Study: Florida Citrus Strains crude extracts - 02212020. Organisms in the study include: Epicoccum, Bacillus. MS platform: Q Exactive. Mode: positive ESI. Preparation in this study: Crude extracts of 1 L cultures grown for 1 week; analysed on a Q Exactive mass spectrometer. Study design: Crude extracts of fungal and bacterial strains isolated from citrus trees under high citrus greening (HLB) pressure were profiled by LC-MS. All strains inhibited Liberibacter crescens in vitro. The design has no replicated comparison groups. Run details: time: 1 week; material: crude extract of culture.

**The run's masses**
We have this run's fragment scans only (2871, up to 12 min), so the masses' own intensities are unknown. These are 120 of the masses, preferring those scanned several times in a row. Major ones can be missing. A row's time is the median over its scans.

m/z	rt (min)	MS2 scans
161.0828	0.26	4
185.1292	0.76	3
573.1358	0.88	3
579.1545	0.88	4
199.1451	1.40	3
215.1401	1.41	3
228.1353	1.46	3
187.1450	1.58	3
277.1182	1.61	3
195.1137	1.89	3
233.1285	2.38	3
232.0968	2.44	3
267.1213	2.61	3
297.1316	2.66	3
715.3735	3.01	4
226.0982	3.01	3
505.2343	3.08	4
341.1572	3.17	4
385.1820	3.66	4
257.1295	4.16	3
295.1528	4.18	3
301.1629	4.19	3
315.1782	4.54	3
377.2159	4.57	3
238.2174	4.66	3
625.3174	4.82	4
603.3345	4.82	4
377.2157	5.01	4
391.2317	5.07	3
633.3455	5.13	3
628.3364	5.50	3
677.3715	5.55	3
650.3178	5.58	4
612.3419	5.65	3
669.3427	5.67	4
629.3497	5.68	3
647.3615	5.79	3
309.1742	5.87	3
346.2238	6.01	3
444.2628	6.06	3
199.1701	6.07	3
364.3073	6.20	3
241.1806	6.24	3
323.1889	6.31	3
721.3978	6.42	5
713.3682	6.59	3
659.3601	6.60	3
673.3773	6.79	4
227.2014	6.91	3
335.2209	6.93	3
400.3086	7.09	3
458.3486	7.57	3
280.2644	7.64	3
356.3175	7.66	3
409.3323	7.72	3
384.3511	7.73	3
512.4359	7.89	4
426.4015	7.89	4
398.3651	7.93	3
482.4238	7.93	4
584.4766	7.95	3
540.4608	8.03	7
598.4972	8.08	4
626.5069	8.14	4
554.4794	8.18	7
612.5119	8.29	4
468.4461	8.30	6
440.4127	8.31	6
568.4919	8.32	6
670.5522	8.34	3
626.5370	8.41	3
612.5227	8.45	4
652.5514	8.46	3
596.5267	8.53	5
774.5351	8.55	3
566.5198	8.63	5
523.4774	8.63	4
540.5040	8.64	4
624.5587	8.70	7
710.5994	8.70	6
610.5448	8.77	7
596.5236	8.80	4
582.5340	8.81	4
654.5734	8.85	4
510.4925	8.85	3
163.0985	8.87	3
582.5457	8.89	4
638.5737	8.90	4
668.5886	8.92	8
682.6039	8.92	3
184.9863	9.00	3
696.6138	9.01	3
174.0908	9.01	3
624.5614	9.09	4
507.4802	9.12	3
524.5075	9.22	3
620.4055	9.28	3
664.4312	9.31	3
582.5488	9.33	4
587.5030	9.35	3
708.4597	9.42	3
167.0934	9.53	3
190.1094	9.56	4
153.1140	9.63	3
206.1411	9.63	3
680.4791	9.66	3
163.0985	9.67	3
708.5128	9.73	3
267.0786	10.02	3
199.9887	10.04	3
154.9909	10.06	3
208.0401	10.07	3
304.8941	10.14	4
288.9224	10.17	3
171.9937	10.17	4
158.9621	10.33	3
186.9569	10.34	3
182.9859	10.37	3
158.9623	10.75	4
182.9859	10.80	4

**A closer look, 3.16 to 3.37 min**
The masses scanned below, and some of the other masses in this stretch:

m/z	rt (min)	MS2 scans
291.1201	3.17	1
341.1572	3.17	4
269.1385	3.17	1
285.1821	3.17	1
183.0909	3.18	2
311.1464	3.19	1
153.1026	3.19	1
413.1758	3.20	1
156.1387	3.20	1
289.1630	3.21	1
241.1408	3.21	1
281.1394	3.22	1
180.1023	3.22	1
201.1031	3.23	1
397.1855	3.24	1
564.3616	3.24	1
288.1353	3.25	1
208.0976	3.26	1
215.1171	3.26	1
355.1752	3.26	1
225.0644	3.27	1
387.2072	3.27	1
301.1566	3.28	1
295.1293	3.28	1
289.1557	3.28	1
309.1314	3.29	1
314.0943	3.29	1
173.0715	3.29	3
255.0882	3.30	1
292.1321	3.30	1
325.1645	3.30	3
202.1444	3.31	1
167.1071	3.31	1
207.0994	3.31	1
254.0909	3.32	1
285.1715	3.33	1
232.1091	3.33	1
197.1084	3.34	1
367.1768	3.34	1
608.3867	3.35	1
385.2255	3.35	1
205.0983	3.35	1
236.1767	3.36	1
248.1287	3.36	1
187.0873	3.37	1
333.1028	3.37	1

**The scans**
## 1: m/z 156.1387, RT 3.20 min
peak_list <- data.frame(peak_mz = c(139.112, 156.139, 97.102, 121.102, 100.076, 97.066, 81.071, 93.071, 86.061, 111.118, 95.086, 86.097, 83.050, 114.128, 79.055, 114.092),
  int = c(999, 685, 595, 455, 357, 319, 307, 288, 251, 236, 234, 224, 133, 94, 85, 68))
The ion is C9H18NO+.
Peak assignments: 79.055 C6H7+ | 81.071 C6H9+ | 83.050 C5H7O+ | 86.061 C4H8NO+ | 86.097 C5H12N+ | 93.071 C7H9+ | 95.086 C7H11+ | 97.066 C6H9O+ | 97.102 C7H13+ | 100.076 C5H10NO+ | 111.118 C8H15+ | 114.092 C6H12NO+ | 114.128 C7H16N+ | 121.102 C9H13+ | 139.112 C9H15O+ | 156.139 C9H18NO+ (precursor)

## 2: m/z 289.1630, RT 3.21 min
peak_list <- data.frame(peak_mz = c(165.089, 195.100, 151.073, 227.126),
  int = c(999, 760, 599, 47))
The ion is C10H21N6O4+.
Peak assignments: 195.100 C7H11N6O+ | 227.126 C8H15N6O2+

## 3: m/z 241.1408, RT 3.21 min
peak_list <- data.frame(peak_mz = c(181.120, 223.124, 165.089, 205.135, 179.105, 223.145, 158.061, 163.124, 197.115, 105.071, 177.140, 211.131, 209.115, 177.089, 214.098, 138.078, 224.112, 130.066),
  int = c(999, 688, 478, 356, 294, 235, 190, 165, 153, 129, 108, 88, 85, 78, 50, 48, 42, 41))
Neutral losses: C2H4O2 to 181.120. Fragments with one fitting formula: 163.124 C10H15N2+.

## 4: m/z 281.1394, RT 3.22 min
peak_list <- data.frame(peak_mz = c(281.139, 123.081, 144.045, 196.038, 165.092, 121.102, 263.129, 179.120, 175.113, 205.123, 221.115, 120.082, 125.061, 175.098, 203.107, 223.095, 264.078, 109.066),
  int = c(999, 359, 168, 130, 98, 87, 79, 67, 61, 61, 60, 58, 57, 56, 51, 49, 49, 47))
Neutral losses: H2O to 263.129. Fragments with one fitting formula: 125.061 C7H9O2+, 123.081 C8H11O+, 121.102 C9H13+, 120.082 C8H10N+, 109.066 C7H9O+. Commonly read as 120.082 (phenylalanine immonium), though other structures fit.

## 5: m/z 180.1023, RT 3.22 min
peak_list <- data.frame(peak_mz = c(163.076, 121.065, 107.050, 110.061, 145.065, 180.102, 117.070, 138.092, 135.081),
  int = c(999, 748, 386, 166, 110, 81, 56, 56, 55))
Ion C10H14NO2+, likely [M+H]+ of C10H13NO2; structure open.
Peak assignments: 107.050 C7H7O+ | 110.061 C6H8NO+ | 117.070 C9H9+ | 121.065 C8H9O+ | 135.081 C9H11O+ | 138.092 C8H12NO+ | 145.065 C10H9O+ | 163.076 C10H11O2+ | 180.102 C10H14NO2+ (precursor)

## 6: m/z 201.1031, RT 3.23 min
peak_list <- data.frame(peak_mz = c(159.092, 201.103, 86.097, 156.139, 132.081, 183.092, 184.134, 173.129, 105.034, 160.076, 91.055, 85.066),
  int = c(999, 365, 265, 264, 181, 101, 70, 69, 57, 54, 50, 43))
[M+H-H2O]+ of C12H14N2O2; best candidate, uncertain: N-Acetylserotonin, CC(=O)NCCc1c[nH]c2ccc(O)cc12.
Chance of each structure for C12H14N2O2 [M+H-H2O]+: N-Acetylserotonin, CC(=O)NCCc1c[nH]c2ccc(O)cc12: 0.50 | something else: 0.50
Peak assignments: 85.066 C5H9O+ | 91.055 C7H7+ | 105.034 C7H5O+ | 132.081 C9H10N+ | 159.092 C10H11N2+ | 160.076 C10H10NO+ | 183.092 C12H11N2+ | 201.103 C12H13N2O+ (precursor)

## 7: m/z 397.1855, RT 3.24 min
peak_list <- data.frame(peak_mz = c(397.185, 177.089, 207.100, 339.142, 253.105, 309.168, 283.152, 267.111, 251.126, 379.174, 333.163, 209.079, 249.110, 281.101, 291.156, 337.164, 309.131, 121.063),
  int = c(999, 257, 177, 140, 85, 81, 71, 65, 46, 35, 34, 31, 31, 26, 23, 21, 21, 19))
Formula candidates: C18H30NaO8+ 0.15.

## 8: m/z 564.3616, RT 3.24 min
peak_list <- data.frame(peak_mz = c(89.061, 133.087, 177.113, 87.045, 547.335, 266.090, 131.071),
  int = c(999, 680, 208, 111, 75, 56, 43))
Neutral formula C24H50O13 ([M+NH4]+); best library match dodecaethylene glycol, SMILES OCCOCCOCCOCCOCCOCCOCCOCCOCCOCCOCCOCCO. No standard was run, so an isomer is possible.
Peak assignments: 87.045 C4H7O2+ | 89.061 C4H9O2+ from *CCOCCO | 131.071 C6H11O3+ | 133.087 C6H13O3+ from *CCOCCOCCO | 177.113 C8H17O4+ from *CCOCCOCCOCCO | 547.335 C24H51O13+

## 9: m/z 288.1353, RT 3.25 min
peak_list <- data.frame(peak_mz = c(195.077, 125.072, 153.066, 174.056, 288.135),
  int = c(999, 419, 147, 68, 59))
The ion is C15H18N3O3+.
Peak assignments: 125.072 C6H9N2O+ | 153.066 C7H9N2O2+ | 174.056 C10H8NO2+ | 195.077 C9H11N2O3+ | 288.135 C15H18N3O3+ (precursor)

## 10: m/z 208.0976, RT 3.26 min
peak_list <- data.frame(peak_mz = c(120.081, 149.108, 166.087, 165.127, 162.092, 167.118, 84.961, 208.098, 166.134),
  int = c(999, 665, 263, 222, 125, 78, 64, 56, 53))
Ion C11H14NO3+, likely [M+H]+ of C11H13NO3; structure open. Class: Carboxylic acids and derivatives.
Chance of each structure for C11H13NO3 [M+H]+: N-acetylphenylalanine, CC(=O)NC(Cc1ccccc1)C(=O)O: 0.32 | something else: 0.68
Peak assignments: 120.081 C8H10N+ | 162.092 C10H12NO+ | 166.087 C9H12NO2+ | 208.098 C11H14NO3+ (precursor)

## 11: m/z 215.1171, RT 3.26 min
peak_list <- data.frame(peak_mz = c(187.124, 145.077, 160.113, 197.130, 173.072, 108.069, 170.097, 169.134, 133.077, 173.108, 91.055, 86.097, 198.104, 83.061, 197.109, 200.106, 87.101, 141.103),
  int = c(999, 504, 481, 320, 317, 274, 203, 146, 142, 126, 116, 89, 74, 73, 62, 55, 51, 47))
Fragments with one fitting formula: 173.108 C11H13N2+, 170.097 C12H12N+, 160.113 C11H14N+, 145.077 C9H9N2+, 133.077 C8H9N2+, 91.055 C7H7+, 86.097 C5H12N+, 83.061 C4H7N2+.

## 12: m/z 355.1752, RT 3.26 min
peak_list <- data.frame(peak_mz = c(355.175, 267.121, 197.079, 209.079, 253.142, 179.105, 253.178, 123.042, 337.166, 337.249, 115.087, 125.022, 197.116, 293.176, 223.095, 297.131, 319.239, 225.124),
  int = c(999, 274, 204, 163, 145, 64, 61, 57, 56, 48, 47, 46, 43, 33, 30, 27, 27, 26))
Fragments with one fitting formula: 115.087 C5H11N2O+. Formula candidates: C14H23N6O5+ 0.29.

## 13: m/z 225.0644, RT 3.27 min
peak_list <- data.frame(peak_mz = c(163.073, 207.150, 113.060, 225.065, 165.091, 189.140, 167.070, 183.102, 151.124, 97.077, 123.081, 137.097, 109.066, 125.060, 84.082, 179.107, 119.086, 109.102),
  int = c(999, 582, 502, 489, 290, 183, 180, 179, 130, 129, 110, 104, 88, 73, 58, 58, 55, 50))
The ion is C11H10N2NaO2+. This ion alone may not settle the call.

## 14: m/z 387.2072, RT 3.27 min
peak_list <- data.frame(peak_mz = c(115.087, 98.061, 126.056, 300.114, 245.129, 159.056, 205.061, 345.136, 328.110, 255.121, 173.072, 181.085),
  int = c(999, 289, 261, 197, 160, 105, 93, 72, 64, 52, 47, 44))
Best ion formula, uncertain: C17H31N4O4S+.
Peak assignments: 98.061 C5H8NO+ | 115.087 C5H11N2O+ | 126.056 C6H8NO2+ | 159.056 C9H7N2O+ | 173.072 C10H9N2O+ | 205.061 C10H9N2O3+ | 245.129 C14H17N2O2+ | 300.114 C13H20N2O4S+•

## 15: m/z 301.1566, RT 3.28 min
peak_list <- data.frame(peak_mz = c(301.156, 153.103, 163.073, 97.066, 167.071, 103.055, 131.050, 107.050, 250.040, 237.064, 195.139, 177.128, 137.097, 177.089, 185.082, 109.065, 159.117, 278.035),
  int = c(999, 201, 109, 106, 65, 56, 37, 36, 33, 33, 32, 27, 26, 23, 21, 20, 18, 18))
Best ion formula, uncertain: C17H21N2O3+. This ion alone may not settle the call.
Peak assignments: 97.066 C6H9O+ | 103.055 C8H7+ | 107.050 C7H7O+ | 109.065 C7H9O+ | 131.050 C9H7O+ | 137.097 C9H13O+ | 153.103 C8H13N2O+ | 159.117 C12H15+ | 167.071 C9H11O3+ | 177.128 C12H17O+ | 301.156 C17H21N2O3+ (precursor)

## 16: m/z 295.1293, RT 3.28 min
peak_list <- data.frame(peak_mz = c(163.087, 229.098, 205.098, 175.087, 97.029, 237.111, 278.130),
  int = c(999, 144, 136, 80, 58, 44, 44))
Neutral losses: C5H8O4 to 163.087. Formula candidates: C14H19N2O5+ 0.54. The first would be C14H18N2O5 as [M+H]+. Under C14H19N2O5+: assigned product ions: 229.098 C13H13N2O2+, 205.098 C11H13N2O2+, 175.087 C10H11N2O+, 163.087 C9H11N2O+, 97.029 C5H5O2+.

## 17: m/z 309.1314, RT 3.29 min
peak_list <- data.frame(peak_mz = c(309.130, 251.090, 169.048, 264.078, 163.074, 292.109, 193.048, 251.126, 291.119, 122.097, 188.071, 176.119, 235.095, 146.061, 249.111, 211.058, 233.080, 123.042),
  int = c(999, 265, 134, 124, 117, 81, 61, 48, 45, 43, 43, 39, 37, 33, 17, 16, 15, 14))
Neutral losses: C6H10O4 to 163.074. Fragments with one fitting formula: 122.097 C8H12N+.

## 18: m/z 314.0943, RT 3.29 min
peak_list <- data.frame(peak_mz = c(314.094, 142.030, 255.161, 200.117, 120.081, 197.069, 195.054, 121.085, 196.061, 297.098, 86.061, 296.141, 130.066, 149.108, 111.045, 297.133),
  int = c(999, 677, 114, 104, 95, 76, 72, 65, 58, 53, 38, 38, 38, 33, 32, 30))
Fragments with one fitting formula: 130.066 C9H8N+, 120.081 C8H10N+, 86.061 C4H8NO+. Formula candidates: C16H13FN3O3+ 0.19.

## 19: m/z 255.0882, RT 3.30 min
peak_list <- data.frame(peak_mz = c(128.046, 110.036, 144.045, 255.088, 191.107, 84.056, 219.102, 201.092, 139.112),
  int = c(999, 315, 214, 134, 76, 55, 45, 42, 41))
The ion is C13H11N4O2+. Class: Indoles and derivatives.
Peak assignments: 84.056 C3H6N3+ | 110.036 C4H4N3O+ | 128.046 C4H6N3O2+ | 144.045 C9H6NO+ | 255.088 C13H11N4O2+ (precursor)

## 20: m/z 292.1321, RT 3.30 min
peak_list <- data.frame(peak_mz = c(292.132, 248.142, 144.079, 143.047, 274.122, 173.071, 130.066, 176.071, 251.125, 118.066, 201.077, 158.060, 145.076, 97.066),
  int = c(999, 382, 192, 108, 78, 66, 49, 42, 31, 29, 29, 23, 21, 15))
Neutral losses: H2O to 274.122, CO2 to 248.142. Formula candidates: C12H23NO5P+ 0.87; C17H19NNaO2+ 0.09. The first would be C12H22NO5P as [M+H]+. Under C12H23NO5P+: assigned product ions: 274.122 C12H21NO4P+, 248.142 C11H23NO3P+, 176.071 C10H10NO2+, 158.060 C10H8NO+, 143.047 C3H12O4P+, 130.066 C9H8N+, 118.066 C8H8N+, 97.066 C6H9O+.

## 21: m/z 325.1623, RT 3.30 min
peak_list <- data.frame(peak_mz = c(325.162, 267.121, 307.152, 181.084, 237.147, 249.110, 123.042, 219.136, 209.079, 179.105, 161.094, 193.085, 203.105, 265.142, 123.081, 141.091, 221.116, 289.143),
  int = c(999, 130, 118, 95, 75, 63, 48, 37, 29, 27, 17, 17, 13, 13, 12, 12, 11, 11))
Neutral losses: H2O to 307.152, C6H10O4 to 179.105. Fragments with one fitting formula: 141.091 C8H13O2+, 123.081 C8H11O+. Formula candidates: C15H26NaO6+ 0.40.

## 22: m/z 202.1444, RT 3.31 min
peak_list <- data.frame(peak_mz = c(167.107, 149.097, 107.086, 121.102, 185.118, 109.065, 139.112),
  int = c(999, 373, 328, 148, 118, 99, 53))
Ion C10H20NO3+, likely [M+NH4]+ of C10H16O3; structure open.
Chance of each structure for C10H16O3 [M+NH4]+: CC(=O)CCCCC1CCC(=O)O1 (in silico): 0.17 | CC(=O)CCC1CC(=O)OC1(C)C: 0.03 | 6,6-dimethyl-5-(2-oxopropyl)oxan-2-one, CC(=O)CC1CCC(=O)OC1(C)C: 0.03 | something else: 0.77
Peak assignments: 107.086 C8H11+ | 109.065 C7H9O+ | 121.102 C9H13+ | 139.112 C9H15O+ | 149.097 C10H13O+ | 167.107 C10H15O2+ | 185.118 C10H17O3+

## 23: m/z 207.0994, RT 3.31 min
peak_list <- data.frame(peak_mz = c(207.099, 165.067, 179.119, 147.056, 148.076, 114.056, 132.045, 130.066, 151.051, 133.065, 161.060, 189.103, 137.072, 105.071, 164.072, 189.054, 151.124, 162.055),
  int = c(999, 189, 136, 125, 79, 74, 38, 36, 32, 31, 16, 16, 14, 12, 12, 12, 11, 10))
Comes out with scan 22, and together they fit one molecule, C10H16O3, as [M+NH4]+ there and [M+Na]+ here. That would make the ion C10H16NaO3+.

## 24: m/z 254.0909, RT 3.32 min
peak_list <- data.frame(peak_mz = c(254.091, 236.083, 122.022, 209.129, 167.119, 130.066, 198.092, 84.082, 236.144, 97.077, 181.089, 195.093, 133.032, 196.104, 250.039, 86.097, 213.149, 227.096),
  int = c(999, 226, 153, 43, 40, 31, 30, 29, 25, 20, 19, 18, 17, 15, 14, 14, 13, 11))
The ion is C12H13N3NaO2+. This ion alone may not settle the call.

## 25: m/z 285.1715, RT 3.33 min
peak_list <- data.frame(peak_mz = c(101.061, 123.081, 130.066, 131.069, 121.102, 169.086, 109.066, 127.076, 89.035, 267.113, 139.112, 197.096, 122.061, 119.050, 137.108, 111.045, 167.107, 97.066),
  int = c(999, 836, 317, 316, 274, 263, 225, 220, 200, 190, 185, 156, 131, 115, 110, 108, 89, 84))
Neutral losses: C6H10O4 to 139.112. Fragments with one fitting formula: 139.112 C9H15O+, 137.108 C8H13N2+, 130.066 C9H8N+, 127.076 C7H11O2+, 123.081 C8H11O+, 122.061 C7H8NO+, 121.102 C9H13+, 111.045 C6H7O2+, 109.066 C7H9O+, 101.061 C5H9O2+, 97.066 C6H9O+. Commonly read as 130.066 (indole methylene), though other structures fit.

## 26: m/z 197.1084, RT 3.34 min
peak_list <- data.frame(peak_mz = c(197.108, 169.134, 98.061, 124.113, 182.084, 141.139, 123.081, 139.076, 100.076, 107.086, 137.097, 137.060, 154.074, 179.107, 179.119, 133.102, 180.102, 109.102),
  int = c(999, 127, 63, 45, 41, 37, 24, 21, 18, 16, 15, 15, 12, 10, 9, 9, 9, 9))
Fragments with one fitting formula: 133.102 C10H13+, 109.102 C8H13+, 107.086 C8H11+.

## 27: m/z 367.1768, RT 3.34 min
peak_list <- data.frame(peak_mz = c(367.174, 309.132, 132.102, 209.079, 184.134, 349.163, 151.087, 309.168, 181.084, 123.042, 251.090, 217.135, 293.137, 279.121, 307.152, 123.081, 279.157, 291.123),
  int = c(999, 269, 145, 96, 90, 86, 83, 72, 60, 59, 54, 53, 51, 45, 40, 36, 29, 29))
Fragments with one fitting formula: 151.087 C8H11N2O+, 132.102 C6H14NO2+, 123.081 C8H11O+.

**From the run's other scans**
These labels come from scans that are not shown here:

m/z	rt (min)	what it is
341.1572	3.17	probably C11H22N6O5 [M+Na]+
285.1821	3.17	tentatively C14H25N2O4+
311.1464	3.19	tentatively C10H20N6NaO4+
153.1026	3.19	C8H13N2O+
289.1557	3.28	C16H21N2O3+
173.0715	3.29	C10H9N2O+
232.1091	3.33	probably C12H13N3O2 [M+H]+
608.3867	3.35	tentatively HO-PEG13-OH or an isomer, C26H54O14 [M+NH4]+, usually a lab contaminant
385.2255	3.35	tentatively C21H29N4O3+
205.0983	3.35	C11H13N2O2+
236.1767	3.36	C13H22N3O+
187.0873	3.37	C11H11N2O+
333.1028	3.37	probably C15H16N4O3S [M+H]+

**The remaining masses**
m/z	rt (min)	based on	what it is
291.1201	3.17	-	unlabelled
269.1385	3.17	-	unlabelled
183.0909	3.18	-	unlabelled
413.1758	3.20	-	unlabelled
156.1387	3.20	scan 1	C9H18NO+
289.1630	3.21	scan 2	C10H21N6O4+
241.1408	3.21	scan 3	unlabelled
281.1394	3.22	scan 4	unlabelled
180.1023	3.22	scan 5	probably C10H13NO2 [M+H]+
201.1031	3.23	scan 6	tentatively N-Acetylserotonin, C12H14N2O2 [M+H-H2O]+
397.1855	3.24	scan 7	unlabelled
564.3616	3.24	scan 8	putatively dodecaethylene glycol, C24H50O13 [M+NH4]+, usually a lab contaminant
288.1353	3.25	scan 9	C15H18N3O3+
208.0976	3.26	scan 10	probably C11H13NO3 [M+H]+
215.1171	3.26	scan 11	unlabelled
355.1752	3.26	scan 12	unlabelled
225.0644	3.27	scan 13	probably C11H10N2NaO2+
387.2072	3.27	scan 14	tentatively C17H31N4O4S+
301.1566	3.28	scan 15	tentatively C17H21N2O3+
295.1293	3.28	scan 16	unlabelled
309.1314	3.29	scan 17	unlabelled
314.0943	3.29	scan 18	unlabelled
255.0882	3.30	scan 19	C13H11N4O2+
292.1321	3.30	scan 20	unlabelled
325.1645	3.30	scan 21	unlabelled
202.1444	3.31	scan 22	probably C10H16O3 [M+NH4]+
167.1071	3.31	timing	probably [M+H-H2O]+ of the molecule that gives 202.1444 (C10H16O3)
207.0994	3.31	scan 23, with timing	probably [M+Na]+ of the molecule that gives 202.1444 (C10H16O3)
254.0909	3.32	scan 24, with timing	probably [M+Na]+ of the molecule that gives 232.1091 (C12H13N3O2)
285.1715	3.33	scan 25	unlabelled
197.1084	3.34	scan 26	unlabelled
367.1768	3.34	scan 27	unlabelled
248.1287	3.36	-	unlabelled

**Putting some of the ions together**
- At 3.31 min, 3 masses probably come from one molecule, C10H16O3: 202.1444 [M+NH4]+, 207.0994 [M+Na]+ and 167.1071 [M+H-H2O]+.
- At 3.33 min, 2 masses probably come from one molecule, C12H13N3O2: 232.1091 [M+H]+ and 254.0909 [M+Na]+.